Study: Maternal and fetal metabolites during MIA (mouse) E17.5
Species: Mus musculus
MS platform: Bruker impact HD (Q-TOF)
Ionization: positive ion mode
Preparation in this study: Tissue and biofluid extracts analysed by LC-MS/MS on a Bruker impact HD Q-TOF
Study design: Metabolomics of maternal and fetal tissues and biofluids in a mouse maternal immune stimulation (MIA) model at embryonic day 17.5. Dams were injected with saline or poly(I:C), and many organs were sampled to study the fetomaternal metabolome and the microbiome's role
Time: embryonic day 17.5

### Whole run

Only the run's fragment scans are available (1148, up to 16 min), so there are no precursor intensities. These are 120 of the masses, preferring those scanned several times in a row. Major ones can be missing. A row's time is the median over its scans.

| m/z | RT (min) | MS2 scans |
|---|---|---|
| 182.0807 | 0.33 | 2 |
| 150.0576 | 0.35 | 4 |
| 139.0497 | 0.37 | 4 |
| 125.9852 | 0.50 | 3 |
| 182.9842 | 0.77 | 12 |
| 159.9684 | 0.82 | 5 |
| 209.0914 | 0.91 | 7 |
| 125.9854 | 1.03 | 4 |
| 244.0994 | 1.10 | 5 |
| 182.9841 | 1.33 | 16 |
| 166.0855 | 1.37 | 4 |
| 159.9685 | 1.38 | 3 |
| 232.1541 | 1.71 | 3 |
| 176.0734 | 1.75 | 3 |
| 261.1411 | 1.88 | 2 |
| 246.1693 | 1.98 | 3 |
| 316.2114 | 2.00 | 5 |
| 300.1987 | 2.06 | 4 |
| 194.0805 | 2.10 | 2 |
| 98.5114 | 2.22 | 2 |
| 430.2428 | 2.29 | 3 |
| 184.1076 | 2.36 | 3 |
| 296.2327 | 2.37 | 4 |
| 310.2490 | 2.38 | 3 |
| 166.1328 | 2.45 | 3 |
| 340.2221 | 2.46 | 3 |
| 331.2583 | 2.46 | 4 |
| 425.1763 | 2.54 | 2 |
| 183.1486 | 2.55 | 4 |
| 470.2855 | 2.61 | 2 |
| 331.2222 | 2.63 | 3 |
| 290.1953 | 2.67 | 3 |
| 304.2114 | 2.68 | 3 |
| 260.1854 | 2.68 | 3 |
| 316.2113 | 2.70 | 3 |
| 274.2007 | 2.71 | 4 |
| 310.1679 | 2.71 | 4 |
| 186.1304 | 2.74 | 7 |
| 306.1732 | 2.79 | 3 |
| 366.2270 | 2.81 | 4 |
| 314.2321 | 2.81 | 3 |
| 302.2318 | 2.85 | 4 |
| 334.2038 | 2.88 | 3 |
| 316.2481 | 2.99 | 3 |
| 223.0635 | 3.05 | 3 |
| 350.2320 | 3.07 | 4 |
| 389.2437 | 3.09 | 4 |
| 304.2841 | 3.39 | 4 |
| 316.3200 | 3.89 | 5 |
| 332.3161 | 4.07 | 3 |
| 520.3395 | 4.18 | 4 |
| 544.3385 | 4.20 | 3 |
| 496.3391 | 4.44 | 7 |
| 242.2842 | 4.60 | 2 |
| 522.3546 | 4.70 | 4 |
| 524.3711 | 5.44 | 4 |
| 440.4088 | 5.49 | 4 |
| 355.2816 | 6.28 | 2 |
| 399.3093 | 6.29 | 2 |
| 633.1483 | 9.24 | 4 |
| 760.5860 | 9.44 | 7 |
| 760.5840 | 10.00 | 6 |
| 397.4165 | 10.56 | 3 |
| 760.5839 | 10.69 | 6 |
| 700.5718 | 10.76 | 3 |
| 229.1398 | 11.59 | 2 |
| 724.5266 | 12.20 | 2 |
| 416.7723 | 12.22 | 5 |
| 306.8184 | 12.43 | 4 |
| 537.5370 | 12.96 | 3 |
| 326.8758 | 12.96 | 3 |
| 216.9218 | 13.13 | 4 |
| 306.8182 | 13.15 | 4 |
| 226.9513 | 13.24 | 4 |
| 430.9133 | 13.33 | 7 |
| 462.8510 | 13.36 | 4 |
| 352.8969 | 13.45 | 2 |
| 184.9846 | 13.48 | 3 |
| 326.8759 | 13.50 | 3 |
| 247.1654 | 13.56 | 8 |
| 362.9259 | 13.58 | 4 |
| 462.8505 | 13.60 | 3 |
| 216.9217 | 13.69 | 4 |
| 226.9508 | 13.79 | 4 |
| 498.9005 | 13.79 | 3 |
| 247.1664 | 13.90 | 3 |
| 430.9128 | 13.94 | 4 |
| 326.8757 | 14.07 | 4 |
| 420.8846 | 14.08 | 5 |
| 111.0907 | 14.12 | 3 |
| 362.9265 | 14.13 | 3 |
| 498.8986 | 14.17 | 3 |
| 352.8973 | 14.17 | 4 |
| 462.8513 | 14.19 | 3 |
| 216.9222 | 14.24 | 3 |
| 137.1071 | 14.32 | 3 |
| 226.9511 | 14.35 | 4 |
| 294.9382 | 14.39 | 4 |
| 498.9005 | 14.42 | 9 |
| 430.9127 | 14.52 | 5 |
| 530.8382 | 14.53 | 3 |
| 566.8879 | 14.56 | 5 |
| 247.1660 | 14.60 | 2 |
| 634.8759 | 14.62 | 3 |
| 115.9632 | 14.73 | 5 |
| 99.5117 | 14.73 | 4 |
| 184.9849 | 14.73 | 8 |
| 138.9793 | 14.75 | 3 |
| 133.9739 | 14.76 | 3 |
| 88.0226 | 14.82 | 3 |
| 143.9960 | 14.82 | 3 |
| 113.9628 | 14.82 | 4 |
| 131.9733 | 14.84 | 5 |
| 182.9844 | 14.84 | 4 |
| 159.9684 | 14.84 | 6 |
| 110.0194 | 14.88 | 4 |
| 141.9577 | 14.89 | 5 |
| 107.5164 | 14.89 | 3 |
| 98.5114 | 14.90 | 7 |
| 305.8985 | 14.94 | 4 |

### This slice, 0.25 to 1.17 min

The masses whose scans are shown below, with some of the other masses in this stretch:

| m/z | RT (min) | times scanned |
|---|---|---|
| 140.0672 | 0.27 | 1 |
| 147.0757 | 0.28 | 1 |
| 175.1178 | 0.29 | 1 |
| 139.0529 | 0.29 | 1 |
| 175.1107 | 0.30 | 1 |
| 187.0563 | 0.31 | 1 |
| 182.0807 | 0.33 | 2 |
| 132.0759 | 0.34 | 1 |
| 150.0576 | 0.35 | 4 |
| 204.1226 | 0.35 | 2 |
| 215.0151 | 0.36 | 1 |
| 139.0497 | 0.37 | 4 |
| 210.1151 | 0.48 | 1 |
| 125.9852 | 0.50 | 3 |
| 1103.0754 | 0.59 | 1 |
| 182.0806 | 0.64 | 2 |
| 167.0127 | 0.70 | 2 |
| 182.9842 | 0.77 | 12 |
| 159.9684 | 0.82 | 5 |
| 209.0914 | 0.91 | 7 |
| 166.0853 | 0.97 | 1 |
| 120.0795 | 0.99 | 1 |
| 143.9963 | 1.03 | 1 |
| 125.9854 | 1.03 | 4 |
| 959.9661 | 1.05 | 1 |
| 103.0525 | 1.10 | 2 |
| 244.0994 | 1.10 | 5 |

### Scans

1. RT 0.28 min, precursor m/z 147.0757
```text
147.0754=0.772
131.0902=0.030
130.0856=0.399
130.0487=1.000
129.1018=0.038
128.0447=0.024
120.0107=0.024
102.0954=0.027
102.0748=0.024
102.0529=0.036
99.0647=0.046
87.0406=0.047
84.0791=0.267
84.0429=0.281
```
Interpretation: Likely Glutamine, NC(=O)CCC(N)C(=O)O (C5H10N2O3, [M+H]+). Likely class: Carboxylic acids and derivatives. This scan alone may not settle the call.
Peak formulas, by exact mass: 130.0487: C5H8NO3+ | 147.0754: C5H11N2O3+ precursor
Possible structures for C5H10N2O3 [M+H]+ (probability): Glutamine, NC(=O)CCC(N)C(=O)O (0.79) | other (0.21)

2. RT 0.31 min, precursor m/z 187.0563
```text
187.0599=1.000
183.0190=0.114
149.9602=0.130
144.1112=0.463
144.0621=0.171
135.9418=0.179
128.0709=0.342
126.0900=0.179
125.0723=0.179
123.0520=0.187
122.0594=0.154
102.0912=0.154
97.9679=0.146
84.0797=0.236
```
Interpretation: By mass alone: 125.0723 C6H9N2O+. Formula: undetermined. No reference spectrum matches.

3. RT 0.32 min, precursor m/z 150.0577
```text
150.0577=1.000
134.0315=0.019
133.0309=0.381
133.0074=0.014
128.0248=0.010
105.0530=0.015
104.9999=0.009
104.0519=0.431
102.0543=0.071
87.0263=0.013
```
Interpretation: Best structure, with high confidence: Methionine, CSCCC(N)C(=O)O (C5H11NO2S, [M+H]+). Likely class: Carboxylic acids and derivatives.
Peak formulas, by exact mass: 102.0543: C4H8NO2+ | 104.0519: C4H10NS+ | 133.0309: C5H9O2S+ | 150.0577: C5H12NO2S+ precursor
Possible structures for C5H11NO2S [M+H]+ (probability): Methionine, CSCCC(N)C(=O)O (0.91) | other (0.09)

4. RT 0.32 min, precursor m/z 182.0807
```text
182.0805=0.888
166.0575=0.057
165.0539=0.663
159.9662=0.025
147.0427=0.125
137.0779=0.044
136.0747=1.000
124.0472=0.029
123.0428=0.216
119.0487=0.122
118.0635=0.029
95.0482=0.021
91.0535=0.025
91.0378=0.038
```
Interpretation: Tyrosine, C9H11NO3, [M+H]+, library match (level 2). SMILES NC(Cc1ccc(O)cc1)C(=O)O.
Peak formulas, by exact mass: 91.0535: C7H7+ | 95.0482: C6H7O+ | 119.0487: C8H7O+ | 123.0428: C7H7O2+ | 136.0747: C8H10NO+ | 147.0427: C9H7O2+ | 165.0539: C9H9O3+ | 182.0805: C9H12NO3+ precursor

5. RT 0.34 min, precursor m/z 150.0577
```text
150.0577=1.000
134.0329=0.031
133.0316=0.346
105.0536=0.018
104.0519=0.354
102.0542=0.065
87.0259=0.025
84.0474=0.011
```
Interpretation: Best structure, with high confidence: Methionine, CSCCC(N)C(=O)O (C5H11NO2S, [M+H]+). Likely class: Carboxylic acids and derivatives.
Peak formulas, by exact mass: 87.0259: C4H7S+ | 102.0542: C4H8NO2+ | 104.0519: C4H10NS+ | 133.0316: C5H9O2S+ | 150.0577: C5H12NO2S+ precursor
Possible structures for C5H11NO2S [M+H]+ (probability): Methionine, CSCCC(N)C(=O)O (0.91) | other (0.09)

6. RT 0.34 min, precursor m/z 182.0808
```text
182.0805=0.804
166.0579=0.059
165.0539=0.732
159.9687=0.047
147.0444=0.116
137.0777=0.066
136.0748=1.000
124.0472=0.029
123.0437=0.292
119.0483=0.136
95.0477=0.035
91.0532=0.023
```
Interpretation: [M+H]+ of Tyrosine (C9H11NO3); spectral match. NC(Cc1ccc(O)cc1)C(=O)O.
Peak formulas, by exact mass: 91.0532: C7H7+ | 119.0483: C8H7O+ | 123.0437: C7H7O2+ | 136.0748: C8H10NO+ | 147.0444: C9H7O2+ | 165.0539: C9H9O3+ | 182.0805: C9H12NO3+ precursor

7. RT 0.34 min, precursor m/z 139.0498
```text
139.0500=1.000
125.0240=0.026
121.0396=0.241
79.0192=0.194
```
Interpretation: Likely formula C6H6N2O2 ([M+H]+, ion C6H7N2O2+).
Peak formulas, by exact mass: 79.0192: C5H3O+ | 121.0396: C6H5N2O+ | 139.0500: C6H7N2O2+ precursor
Possible structures for C6H6N2O2 [M+H]+ (probability): Urocanic acid, O=C(O)C=Cc1cnc[nH]1 (0.30) | 2-aminonicotinic acid, Nc1ncccc1C(=O)O (0.08) | Nicoxamat, O=C(NO)c1cccnc1 (0.07) | other (0.55)

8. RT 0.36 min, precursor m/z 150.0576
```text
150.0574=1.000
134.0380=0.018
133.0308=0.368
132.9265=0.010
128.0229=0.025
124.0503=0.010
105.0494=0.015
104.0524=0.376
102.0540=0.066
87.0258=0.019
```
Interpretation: Best structure, with high confidence: Methionine, CSCCC(N)C(=O)O (C5H11NO2S, [M+H]+). Likely class: Carboxylic acids and derivatives.
Peak formulas, by exact mass: 87.0258: C4H7S+ | 102.0540: C4H8NO2+ | 104.0524: C4H10NS+ | 133.0308: C5H9O2S+ | 150.0574: C5H12NO2S+ precursor
Possible structures for C5H11NO2S [M+H]+ (probability): Methionine, CSCCC(N)C(=O)O (0.91) | other (0.09)

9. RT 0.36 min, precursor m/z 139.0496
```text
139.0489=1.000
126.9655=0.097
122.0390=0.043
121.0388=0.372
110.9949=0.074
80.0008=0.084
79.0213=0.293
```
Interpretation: Likely formula C6H6N2O2 ([M+H]+, ion C6H7N2O2+).

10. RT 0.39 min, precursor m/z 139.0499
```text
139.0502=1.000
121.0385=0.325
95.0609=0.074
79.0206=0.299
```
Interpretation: Likely formula C6H6N2O2 ([M+H]+, ion C6H7N2O2+).
Peak formulas, by exact mass: 95.0609: C5H7N2+ | 121.0385: C6H5N2O+ | 139.0502: C6H7N2O2+ precursor
Possible structures for C6H6N2O2 [M+H]+ (probability): Urocanic acid, O=C(O)C=Cc1cnc[nH]1 (0.33) | 2-aminonicotinic acid, Nc1ncccc1C(=O)O (0.11) | 1H-diazepine-4-carboxylic acid, O=C(O)C1=CC=CNN=C1 (0.07) | 1H-1,4-diazepine-6-carboxylic acid, O=C(O)C1=CNC=CN=C1 (0.06) | 4-aminonicotinic acid, Nc1ccncc1C(=O)O (0.04) | other (0.39)

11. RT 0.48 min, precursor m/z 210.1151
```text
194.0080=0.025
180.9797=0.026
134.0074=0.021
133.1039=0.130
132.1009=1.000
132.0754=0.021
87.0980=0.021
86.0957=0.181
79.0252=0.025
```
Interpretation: Tentative formulas, best first: C8H20NO3S+ 0.51. Under C8H20NO3S+: fragments: 132.1009 C6H14NO2+, 86.0957 C5H12N+. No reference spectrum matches.

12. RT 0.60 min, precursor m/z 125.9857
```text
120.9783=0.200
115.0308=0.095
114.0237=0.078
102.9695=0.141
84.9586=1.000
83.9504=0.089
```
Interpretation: Probably not a sample metabolite as such: calcium adduct ion, CaC3H4NO2+.

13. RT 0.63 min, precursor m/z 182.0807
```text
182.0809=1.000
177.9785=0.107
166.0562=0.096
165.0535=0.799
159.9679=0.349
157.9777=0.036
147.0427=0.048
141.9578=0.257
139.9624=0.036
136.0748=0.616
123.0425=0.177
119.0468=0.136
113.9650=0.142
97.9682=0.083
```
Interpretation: Best structure, with high confidence: Tyrosine, NC(Cc1ccc(O)cc1)C(=O)O (C9H11NO3, [M+H]+).
Peak formulas, by exact mass: 136.0748: C8H10NO+ tyrosine immonium | 147.0427: C9H7O2+ | 165.0535: C9H9O3+ | 182.0809: C9H12NO3+ precursor
Possible structures for C9H11NO3 [M+H]+ (probability): Tyrosine, NC(Cc1ccc(O)cc1)C(=O)O (0.92) | other (0.08)

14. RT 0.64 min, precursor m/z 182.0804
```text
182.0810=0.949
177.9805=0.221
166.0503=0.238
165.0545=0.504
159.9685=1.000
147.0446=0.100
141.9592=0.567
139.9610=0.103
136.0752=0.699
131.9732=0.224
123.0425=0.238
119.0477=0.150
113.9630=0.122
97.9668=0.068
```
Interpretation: The ion is C9H12NO3+.

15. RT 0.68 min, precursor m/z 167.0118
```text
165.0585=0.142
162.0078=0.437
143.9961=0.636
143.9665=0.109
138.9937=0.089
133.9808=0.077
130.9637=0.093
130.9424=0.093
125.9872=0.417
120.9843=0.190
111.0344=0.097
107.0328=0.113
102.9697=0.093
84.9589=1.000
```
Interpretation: Likely inorganic or metal-containing ion.

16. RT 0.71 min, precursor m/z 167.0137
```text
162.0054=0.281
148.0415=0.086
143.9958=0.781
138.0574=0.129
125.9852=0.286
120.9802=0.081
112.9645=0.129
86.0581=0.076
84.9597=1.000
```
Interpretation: Likely inorganic or metal-containing ion.

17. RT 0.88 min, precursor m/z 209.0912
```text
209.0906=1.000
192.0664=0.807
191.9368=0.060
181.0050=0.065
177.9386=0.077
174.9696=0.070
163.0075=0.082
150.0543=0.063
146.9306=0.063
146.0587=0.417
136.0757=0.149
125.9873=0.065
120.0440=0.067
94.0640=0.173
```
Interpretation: The ion is C10H13N2O3+.
Peak formulas, by exact mass: 94.0640: C6H8N+ | 120.0440: C7H6NO+ | 136.0757: C8H10NO+ | 146.0587: C9H8NO+ | 150.0543: C8H8NO2+ | 192.0664: C10H10NO3+ | 209.0906: C10H13N2O3+ precursor

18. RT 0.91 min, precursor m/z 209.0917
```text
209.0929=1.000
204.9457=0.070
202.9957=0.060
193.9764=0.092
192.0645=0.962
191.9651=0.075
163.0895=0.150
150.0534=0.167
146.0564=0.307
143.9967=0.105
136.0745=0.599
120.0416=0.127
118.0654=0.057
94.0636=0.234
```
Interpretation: Best structure, with high confidence: Kynurenine, Nc1ccccc1C(=O)CC(N)C(=O)O (C10H12N2O3, [M+H]+). Likely class: Organooxygen compounds. This scan alone may not settle the call.
Peak formulas, by exact mass: 118.0654: C8H8N+ | 136.0745: C8H10NO+ from *CC(=O)c1ccccc1N | 192.0645: C10H10NO3+ | 209.0929: C10H13N2O3+ precursor
Possible structures for C10H12N2O3 [M+H]+ (probability): Kynurenine, Nc1ccccc1C(=O)CC(N)C(=O)O (0.90) | other (0.10)

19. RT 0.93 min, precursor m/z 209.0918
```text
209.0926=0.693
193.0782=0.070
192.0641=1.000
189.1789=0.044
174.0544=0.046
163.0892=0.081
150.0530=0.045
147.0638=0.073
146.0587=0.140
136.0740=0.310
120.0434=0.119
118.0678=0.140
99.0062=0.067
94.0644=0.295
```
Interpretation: Best structure, with high confidence: Kynurenine, Nc1ccccc1C(=O)CC(N)C(=O)O (C10H12N2O3, [M+H]+). Likely class: Organooxygen compounds. This scan alone may not settle the call.
Peak formulas, by exact mass: 94.0644: C6H8N+ from *c1ccccc1N | 120.0434: C7H6NO+ from *C(=O)c1ccccc1N | 146.0587: C9H8NO+ | 174.0544: C10H8NO2+ | 192.0641: C10H10NO3+ | 209.0926: C10H13N2O3+ precursor
Possible structures for C10H12N2O3 [M+H]+ (probability): Kynurenine, Nc1ccccc1C(=O)CC(N)C(=O)O (0.93) | other (0.07)

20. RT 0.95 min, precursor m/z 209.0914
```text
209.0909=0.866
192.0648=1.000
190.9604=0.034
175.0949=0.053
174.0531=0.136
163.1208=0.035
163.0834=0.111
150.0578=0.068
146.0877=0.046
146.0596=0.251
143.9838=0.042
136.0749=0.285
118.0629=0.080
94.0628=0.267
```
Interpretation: Likely Kynurenine, Nc1ccccc1C(=O)CC(N)C(=O)O (C10H12N2O3, [M+H]+). Likely class: Organooxygen compounds. This scan alone may not settle the call.
Peak formulas, by exact mass: 136.0749: C8H10NO+ from *CC(=O)c1ccccc1N | 146.0596: C9H8NO+ | 192.0648: C10H10NO3+ | 209.0909: C10H13N2O3+ precursor
Possible structures for C10H12N2O3 [M+H]+ (probability): Kynurenine, Nc1ccccc1C(=O)CC(N)C(=O)O (0.87) | other (0.13)

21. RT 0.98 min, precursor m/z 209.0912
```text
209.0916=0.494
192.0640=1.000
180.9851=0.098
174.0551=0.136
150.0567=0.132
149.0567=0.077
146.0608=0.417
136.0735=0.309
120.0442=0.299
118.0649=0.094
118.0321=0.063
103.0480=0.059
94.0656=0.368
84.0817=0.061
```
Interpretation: Best structure, with high confidence: Kynurenine, Nc1ccccc1C(=O)CC(N)C(=O)O (C10H12N2O3, [M+H]+).
Peak formulas, by exact mass: 84.0817: C5H10N+ | 94.0656: C6H8N+ from *c1ccccc1N | 118.0649: C8H8N+ | 120.0442: C7H6NO+ from *C(=O)c1ccccc1N | 146.0608: C9H8NO+ | 174.0551: C10H8NO2+ | 192.0640: C10H10NO3+ | 209.0916: C10H13N2O3+ precursor
Possible structures for C10H12N2O3 [M+H]+ (probability): Kynurenine, Nc1ccccc1C(=O)CC(N)C(=O)O (0.95) | other (0.05)

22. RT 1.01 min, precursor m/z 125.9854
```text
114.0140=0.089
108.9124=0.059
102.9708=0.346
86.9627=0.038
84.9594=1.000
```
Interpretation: Probably not a sample metabolite as such: calcium adduct ion, CaC3H4NO2+. This scan alone may not settle the call.

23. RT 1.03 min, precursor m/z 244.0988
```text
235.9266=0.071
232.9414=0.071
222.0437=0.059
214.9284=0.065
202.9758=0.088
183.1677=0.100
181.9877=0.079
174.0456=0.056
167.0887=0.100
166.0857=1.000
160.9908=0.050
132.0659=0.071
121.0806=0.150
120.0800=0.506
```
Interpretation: By mass alone: 132.0659 C5H10NO3+. Tentative formulas, best first: C14H14NO3+ 0.30; C11H18NO3S+ 0.14. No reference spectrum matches.

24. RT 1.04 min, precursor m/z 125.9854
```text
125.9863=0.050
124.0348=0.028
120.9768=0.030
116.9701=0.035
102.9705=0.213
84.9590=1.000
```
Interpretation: Probably not a sample metabolite as such: calcium adduct ion, CaC3H4NO2+.

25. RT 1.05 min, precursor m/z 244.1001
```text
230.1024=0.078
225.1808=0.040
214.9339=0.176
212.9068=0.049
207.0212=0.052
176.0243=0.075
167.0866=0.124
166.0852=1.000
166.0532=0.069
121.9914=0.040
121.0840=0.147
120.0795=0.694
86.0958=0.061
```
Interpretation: By mass alone: 86.0958 C5H12N+. Tentative formulas, best first: C11H18NO3S+ 0.27. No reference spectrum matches.

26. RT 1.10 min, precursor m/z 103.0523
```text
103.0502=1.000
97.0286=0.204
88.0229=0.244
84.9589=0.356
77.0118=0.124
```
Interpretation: Likely formula C3H6N2O2 ([M+H]+, ion C3H7N2O2+).

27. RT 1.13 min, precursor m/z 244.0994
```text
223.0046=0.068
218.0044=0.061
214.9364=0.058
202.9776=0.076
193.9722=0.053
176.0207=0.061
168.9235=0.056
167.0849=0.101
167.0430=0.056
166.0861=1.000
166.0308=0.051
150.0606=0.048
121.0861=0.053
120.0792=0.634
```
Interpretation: Tentative formulas, best first: C11H18NO3S+ 0.34. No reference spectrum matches.

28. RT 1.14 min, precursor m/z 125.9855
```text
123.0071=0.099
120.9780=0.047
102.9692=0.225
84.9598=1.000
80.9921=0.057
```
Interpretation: Probably not a sample metabolite as such: calcium adduct ion, CaC3H4NO2+.

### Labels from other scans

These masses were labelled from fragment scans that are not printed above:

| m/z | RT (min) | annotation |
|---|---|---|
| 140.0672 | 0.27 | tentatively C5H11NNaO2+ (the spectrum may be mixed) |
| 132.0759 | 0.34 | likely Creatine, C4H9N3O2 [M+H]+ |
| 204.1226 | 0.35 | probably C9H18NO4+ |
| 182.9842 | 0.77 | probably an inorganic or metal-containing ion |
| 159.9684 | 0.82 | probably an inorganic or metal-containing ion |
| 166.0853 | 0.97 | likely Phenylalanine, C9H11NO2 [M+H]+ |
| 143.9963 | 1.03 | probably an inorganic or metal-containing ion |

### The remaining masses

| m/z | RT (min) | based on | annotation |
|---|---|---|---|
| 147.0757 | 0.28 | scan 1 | likely Glutamine, C5H10N2O3 [M+H]+ |
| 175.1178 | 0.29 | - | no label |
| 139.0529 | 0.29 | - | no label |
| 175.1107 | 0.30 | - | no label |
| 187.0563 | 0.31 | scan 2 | no label |
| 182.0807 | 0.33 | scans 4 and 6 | putatively Tyrosine, C9H11NO3 [M+H]+ |
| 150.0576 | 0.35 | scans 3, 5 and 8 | Methionine, C5H11NO2S [M+H]+ |
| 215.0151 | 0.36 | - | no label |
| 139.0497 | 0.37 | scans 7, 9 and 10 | probably C6H6N2O2 [M+H]+ |
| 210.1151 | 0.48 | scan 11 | no label |
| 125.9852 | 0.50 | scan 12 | probably a calcium adduct ion |
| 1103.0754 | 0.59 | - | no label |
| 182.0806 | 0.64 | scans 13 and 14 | Tyrosine, C9H11NO3 [M+H]+ |
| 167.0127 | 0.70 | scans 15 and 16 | probably an inorganic or metal-containing ion |
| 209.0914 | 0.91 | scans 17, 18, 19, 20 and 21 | likely Kynurenine, C10H12N2O3 [M+H]+ |
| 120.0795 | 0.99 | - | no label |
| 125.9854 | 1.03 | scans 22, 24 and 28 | probably a calcium adduct ion |
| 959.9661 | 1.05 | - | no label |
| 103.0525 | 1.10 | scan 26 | probably C3H6N2O2 [M+H]+ |
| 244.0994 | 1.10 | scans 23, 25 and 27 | no label |